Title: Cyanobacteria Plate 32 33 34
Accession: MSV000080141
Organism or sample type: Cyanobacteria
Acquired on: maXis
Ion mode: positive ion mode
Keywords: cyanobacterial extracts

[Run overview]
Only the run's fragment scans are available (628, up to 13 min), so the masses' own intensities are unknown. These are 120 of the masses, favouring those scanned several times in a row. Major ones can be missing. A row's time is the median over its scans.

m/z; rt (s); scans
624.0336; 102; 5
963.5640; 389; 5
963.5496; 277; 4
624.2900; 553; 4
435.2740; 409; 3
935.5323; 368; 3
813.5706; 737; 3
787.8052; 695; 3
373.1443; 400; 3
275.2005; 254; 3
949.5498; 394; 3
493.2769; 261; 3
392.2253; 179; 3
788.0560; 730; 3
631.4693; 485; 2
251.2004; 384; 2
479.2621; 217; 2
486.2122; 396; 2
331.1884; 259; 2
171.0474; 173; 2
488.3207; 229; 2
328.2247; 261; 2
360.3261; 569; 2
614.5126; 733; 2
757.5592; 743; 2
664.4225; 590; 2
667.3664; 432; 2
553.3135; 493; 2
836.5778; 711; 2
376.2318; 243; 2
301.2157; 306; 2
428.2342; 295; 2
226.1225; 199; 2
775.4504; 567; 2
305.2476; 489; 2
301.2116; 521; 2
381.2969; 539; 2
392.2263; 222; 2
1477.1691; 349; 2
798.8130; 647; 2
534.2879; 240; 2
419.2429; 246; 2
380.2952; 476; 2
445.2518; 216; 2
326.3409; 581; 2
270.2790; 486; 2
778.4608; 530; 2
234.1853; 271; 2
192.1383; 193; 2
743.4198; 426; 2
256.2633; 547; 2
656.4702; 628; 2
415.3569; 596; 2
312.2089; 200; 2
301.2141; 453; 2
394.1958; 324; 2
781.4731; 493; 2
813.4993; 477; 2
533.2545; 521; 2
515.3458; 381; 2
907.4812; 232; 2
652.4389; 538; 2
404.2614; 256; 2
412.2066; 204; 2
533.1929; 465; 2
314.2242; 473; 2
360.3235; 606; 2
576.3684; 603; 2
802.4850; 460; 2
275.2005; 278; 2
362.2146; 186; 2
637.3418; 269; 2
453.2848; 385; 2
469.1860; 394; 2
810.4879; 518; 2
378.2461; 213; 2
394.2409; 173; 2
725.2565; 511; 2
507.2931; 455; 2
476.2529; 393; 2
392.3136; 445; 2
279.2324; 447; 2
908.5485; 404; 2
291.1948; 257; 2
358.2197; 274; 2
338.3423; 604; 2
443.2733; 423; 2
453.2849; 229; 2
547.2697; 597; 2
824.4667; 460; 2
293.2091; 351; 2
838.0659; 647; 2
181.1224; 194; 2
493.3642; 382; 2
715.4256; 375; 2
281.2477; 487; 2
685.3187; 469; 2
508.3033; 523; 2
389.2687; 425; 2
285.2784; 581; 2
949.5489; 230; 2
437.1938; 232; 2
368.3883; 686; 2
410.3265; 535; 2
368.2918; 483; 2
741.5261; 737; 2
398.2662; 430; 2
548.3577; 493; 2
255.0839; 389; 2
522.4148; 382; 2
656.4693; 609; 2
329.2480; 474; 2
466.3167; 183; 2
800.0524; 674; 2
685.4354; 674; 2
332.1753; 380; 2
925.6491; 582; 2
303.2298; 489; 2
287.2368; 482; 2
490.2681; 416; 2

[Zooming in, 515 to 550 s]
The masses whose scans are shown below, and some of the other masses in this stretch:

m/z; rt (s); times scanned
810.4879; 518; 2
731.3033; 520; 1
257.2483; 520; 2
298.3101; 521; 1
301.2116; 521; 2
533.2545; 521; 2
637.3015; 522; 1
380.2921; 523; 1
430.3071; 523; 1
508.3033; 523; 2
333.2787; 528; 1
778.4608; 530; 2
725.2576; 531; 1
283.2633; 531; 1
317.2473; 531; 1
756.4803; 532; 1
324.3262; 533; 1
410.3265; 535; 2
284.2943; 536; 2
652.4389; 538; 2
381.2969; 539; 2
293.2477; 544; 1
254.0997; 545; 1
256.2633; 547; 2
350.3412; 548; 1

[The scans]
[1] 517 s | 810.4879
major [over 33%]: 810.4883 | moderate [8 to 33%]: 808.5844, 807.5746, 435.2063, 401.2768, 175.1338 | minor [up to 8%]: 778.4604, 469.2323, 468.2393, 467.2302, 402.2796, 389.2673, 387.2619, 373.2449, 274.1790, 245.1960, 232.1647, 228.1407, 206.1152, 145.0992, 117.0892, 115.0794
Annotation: Neutral losses: CH4O to 778.4604.

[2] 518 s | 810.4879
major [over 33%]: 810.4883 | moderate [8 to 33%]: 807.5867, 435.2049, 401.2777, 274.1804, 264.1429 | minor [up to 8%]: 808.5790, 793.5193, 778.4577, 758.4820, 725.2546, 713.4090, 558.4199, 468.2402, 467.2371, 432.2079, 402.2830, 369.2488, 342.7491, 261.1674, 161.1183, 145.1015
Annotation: Neutral losses: CH4O to 778.4577. By mass alone: 145.1015 C11H13+.

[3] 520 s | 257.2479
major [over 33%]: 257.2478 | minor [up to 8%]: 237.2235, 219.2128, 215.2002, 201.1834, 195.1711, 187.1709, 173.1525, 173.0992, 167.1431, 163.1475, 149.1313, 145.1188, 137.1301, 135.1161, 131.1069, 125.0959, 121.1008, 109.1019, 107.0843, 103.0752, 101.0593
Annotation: Tentative composition C16H33O2+.

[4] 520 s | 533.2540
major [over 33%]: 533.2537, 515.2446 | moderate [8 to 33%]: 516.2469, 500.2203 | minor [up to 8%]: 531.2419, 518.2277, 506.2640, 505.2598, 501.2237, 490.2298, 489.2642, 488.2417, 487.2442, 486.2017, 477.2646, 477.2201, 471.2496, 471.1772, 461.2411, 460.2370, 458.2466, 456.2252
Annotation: Tentative composition C33H33N4O3+.
Peaks: 456.2252 = C28H30N3O3+ (loss of C5H3N); 460.2370 = C31H30N3O+ (loss of C2H3NO2); 477.2201 = C31H29N2O3+ (loss of C2H4N2); 477.2646 = C31H33N4O+ (loss of C2O2); 486.2017 = C31H26N4O2+•; 489.2642 = C32H33N4O+ (loss of CO2); 500.2203 = C32H28N4O2+•; 505.2598 = C32H33N4O2+ (loss of CO); 515.2446 = C33H31N4O2+ (loss of H2O); 518.2277 = C32H30N4O3+•; 533.2537 = precursor

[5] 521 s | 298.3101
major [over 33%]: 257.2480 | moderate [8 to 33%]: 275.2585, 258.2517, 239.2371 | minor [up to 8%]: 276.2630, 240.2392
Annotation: Tentative composition C19H40NO+. Some main peaks are unassigned, so the spectrum may be mixed.

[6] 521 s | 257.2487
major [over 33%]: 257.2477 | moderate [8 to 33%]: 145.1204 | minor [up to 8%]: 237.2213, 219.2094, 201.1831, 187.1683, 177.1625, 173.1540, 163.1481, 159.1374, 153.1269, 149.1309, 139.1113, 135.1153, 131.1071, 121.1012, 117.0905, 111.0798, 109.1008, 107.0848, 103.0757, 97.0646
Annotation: Tentative composition C16H33O2+.
Peaks: 97.0646 = C6H9O+; 103.0757 = C5H11O2+; 107.0848 = C8H11+; 109.1008 = C8H13+; 111.0798 = C7H11O+; 117.0905 = C6H13O2+; 121.1012 = C9H13+; 131.1071 = C7H15O2+; 139.1113 = C9H15O+; 159.1374 = C9H19O2+ (loss of C7H14); 173.1540 = C10H21O2+ (loss of C6H12); 177.1625 = C13H21+; 187.1683 = C11H23O2+ (loss of C5H10); 257.2477 = precursor
Ranked candidates for C16H32O2 [M+H]+: Methyl pentadecanoate, CCCCCCCCCCCCCCC(=O)OC: 25%; something else: 75%

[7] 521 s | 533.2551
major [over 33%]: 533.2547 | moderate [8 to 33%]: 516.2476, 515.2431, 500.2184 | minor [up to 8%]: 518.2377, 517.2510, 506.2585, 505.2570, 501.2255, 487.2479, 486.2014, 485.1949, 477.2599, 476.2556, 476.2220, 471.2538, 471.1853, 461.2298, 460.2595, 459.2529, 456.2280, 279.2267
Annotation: Ion C33H33N4O3+, likely [M+H]+ of C33H32N4O3; structure open. Likely class: Tetrapyrroles and derivatives.
Peaks: 456.2280 = C28H30N3O3+ (loss of C5H3N); 459.2529 = C31H31N4+ (loss of C2H2O3); 471.2538 = C32H31N4+ (loss of CH2O3); 476.2220 = C32H30NO3+ (loss of CH3N3); 485.1949 = C31H25N4O2+; 487.2479 = C32H31N4O+ (loss of CH2O2); 500.2184 = C32H28N4O2+•; 501.2255 = C32H29N4O2+ (loss of CH4O); 505.2570 = C32H33N4O2+ (loss of CO); 515.2431 = C33H31N4O2+ (loss of H2O); 533.2547 = precursor

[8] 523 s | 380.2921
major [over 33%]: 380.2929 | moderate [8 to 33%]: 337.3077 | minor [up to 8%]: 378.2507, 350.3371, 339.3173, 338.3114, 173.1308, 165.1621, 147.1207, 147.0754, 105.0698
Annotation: Composition C24H39NNaO+; not identified further. Another ion of the same compound would help confirm this.

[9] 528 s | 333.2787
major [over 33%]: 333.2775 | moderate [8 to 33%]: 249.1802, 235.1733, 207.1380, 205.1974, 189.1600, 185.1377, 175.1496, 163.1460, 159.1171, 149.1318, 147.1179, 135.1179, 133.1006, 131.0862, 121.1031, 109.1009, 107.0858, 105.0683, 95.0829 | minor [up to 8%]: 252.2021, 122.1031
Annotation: Composition C22H37O2+; not identified further.

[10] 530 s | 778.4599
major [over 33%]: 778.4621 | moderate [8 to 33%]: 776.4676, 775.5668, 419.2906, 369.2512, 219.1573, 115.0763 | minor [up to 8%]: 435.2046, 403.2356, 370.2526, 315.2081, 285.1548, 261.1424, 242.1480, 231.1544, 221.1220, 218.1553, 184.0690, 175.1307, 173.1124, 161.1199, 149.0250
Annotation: By mass alone: 115.0763 C6H11O2+.

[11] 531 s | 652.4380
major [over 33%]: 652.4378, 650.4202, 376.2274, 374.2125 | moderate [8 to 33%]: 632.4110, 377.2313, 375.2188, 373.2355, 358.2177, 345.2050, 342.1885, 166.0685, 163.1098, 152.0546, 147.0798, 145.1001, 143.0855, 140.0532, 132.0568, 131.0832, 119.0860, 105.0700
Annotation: By mass alone: 143.0855 C11H11+, 119.0860 C9H11+, 105.0700 C8H9+.

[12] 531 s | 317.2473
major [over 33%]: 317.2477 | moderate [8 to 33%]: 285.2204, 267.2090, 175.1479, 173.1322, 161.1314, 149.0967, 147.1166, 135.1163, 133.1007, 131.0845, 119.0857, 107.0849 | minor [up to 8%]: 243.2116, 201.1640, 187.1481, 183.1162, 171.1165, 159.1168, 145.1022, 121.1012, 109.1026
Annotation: Composition C21H33O2+; not identified further.
Peaks: 107.0849 = C8H11+; 119.0857 = C9H11+; 121.1012 = C9H13+; 131.0845 = C10H11+; 133.1007 = C10H13+; 135.1163 = C10H15+; 147.1166 = C11H15+; 149.0967 = C10H13O+; 159.1168 = C12H15+; 161.1314 = C12H17+; 171.1165 = C13H15+; 173.1322 = C13H17+; 175.1479 = C13H19+; 187.1481 = C14H19+; 201.1640 = C15H21+; 243.2116 = C18H27+ (loss of C3H6O2); 267.2090 = C20H27+; 285.2204 = C20H29O+ (loss of CH4O); 317.2477 = precursor

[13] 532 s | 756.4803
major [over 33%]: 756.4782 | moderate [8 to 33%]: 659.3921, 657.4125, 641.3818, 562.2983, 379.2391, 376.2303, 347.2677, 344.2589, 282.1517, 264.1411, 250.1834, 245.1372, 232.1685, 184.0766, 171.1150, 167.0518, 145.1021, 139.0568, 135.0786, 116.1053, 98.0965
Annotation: By mass alone: 145.1021 C11H13+, 98.0965 C6H12N+.

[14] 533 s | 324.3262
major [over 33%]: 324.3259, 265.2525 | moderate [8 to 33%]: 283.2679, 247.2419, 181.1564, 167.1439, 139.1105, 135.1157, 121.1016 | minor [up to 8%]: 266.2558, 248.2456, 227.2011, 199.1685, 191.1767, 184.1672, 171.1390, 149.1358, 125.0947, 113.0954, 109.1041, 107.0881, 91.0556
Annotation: Tentative composition C21H42NO+. A better scan would help confirm this.
Peaks: 113.0954 = C7H13O+; 121.1016 = C9H13+; 135.1157 = C10H15+; 167.1439 = C11H19O+; 247.2419 = C18H31+; 265.2525 = C18H33O+ (loss of C3H9N); 324.3259 = precursor

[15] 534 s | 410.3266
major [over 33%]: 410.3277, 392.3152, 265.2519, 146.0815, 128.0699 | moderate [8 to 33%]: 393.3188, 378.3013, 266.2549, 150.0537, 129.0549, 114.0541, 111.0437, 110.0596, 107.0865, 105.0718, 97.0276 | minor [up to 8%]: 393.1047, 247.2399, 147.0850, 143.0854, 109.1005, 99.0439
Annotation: Composition C24H44NO4+; not identified further.
Peaks: 97.0276 = C5H5O2+; 99.0439 = C5H7O2+; 107.0865 = C8H11+; 109.1005 = C8H13+; 110.0596 = C6H8NO+; 111.0437 = C6H7O2+; 114.0541 = C5H8NO2+; 128.0699 = C6H10NO2+; 129.0549 = C6H9O3+; 143.0854 = C11H11+; 146.0815 = C6H12NO3+; 265.2519 = C18H33O+; 378.3013 = C23H40NO3+ (loss of CH4O); 392.3152 = C24H42NO3+ (loss of H2O); 410.3277 = precursor

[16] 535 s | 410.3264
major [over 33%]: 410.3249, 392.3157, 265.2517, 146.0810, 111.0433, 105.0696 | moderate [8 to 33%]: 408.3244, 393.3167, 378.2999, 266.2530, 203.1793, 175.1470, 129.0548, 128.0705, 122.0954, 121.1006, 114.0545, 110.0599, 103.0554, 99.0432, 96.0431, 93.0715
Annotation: Composition C24H44NO4+; not identified further.
Peaks: 99.0432 = C5H7O2+; 105.0696 = C8H9+; 110.0599 = C6H8NO+; 111.0433 = C6H7O2+; 114.0545 = C5H8NO2+; 121.1006 = C9H13+; 122.0954 = C8H12N+; 128.0705 = C6H10NO2+; 129.0548 = C6H9O3+; 146.0810 = C6H12NO3+; 175.1470 = C13H19+; 203.1793 = C15H23+; 265.2517 = C18H33O+; 378.2999 = C23H40NO3+ (loss of CH4O); 392.3157 = C24H42NO3+ (loss of H2O); 410.3249 = precursor

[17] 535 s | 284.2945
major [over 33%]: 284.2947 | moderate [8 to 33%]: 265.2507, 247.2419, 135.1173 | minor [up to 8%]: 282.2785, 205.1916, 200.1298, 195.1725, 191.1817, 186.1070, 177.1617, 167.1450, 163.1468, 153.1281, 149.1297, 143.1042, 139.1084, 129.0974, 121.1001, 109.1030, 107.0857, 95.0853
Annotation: Composition C18H38NO+; not identified further. A better scan would help confirm this.

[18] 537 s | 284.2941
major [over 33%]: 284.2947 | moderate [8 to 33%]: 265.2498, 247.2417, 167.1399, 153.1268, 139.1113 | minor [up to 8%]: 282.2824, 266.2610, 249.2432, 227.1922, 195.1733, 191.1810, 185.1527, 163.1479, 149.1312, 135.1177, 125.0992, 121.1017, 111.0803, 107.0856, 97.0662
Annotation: Tentative composition C18H38NO+. A better scan would help confirm this.

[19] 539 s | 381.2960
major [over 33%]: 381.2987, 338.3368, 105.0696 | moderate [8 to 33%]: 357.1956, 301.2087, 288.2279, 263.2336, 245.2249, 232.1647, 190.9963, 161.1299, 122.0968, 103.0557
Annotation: A weak lead: MG 18:0, C21H42O4, [M+Na]+. Another ion of the same compound would help confirm this.
Peaks: 105.0696 = C8H9+; 263.2336 = C16H32NaO+; 381.2987 = precursor

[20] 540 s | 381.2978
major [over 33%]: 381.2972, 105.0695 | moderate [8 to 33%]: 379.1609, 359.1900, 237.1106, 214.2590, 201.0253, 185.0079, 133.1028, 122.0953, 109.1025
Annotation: A weak lead: MG 18:0, C21H42O4, [M+Na]+. Another ion of the same compound would help confirm this.
Peaks: 105.0695 = C8H9+; 381.2972 = precursor

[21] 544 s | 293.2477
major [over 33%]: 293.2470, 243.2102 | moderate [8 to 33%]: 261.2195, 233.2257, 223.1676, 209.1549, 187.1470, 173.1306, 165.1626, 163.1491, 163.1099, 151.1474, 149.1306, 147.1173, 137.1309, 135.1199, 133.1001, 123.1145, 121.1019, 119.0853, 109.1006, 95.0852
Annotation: A weak lead: FA 18:3 methyl ester, C19H32O2, [M+H]+.
Peaks: 95.0852 = C7H11+; 109.1006 = C8H13+; 119.0853 = C9H11+; 121.1019 = C9H13+; 133.1001 = C10H13+; 147.1173 = C11H15+; 151.1474 = C11H19+; 163.1491 = C12H19+; 165.1626 = C12H21+; 209.1549 = C13H21O2+ (loss of C6H12); 223.1676 = C14H23O2+ (loss of C5H10); 233.2257 = C17H29+ (loss of C2H4O2); 243.2102 = C18H27+; 261.2195 = C18H29O+ (loss of CH4O); 293.2470 = precursor

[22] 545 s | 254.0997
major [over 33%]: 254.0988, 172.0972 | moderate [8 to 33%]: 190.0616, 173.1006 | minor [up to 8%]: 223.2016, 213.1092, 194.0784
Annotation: Ion C10H17NNaO5+, likely [M+Na]+ of C10H17NO5; structure open. Likely class: Carboxylic acids and derivatives.
Peaks: 172.0972 = C8H14NO3+ (loss of C2H3NaO2); 194.0784 = C8H13NNaO3+ (loss of C2H4O2); 254.0988 = precursor
Ranked candidates for C10H17NO5 [M+Na]+: 2-[acetyl(2-acetyloxyethyl)amino]ethyl acetate, CC(=O)OCCN(CCOC(C)=O)C(C)=O: 42%; (2-acetamido-3-acetyloxybutyl) acetate, CC(=O)NC(COC(C)=O)C(C)OC(C)=O: 4%; CC(=O)OCC(COC(C)=O)N(C)C(C)=O (in silico): 3%; something else: 51%

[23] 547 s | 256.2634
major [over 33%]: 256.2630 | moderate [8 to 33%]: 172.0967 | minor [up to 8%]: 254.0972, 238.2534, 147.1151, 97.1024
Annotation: Tentative composition C16H34NO+.

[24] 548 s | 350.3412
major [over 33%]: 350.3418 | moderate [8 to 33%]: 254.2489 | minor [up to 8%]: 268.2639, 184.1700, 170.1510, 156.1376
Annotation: Likely amylamine-C18:2, CCCCCC=CCC=CCCCCCCCC(=O)NCCCCC or a close isomer (C23H43NO, [M+H]+). Likely class: Fatty Acyls.
Peaks: 156.1376 = C9H18NO+; 184.1700 = C11H22NO+; 254.2489 = C16H32NO+ (loss of C7H12); 268.2639 = C17H34NO+ (loss of C6H10); 350.3418 = precursor
Ranked candidates for C23H43NO [M+H]+: amylamine-C18:2, CCCCCC=CCC=CCCCCCCCC(=O)NCCCCC: 28%; N-[(9Z,12Z)-octadeca-9,12-dienyl]pentanamide, CCCCCC=CCC=CCCCCCCCCNC(=O)CCCC: 5%; N-[(9Z,12Z)-nonadeca-9,12-dienyl]butanamide, CCCCCCC=CCC=CCCCCCCCCNC(=O)CCC: 5%; something else: 62%

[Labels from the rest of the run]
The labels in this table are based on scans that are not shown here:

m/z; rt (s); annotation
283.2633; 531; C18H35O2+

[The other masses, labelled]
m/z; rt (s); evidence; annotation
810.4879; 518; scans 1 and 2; no label
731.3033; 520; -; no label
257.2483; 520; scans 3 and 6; tentatively C16H33O2+
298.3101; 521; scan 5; tentatively C19H40NO+ (the spectrum may be mixed)
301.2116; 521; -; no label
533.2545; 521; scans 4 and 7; probably C33H32N4O3 [M+H]+
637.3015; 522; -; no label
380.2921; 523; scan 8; probably C24H39NNaO+
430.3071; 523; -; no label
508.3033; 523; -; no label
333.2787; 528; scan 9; probably C22H37O2+
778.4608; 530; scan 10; no label
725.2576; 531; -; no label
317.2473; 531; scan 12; C21H33O2+
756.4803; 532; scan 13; no label
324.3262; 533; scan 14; tentatively C21H42NO+
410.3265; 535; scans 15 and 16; C24H44NO4+
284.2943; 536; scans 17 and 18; probably C18H38NO+
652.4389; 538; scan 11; no label
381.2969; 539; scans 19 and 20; tentatively MG 18:0, C21H42O4 [M+Na]+
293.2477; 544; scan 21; tentatively FA 18:3 methyl ester, C19H32O2 [M+H]+
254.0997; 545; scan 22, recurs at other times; probably C10H17NO5 [M+Na]+ (perhaps background, or a peak's tail)
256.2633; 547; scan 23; tentatively C16H34NO+
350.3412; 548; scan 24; likely amylamine-C18:2 or an isomer, C23H43NO [M+H]+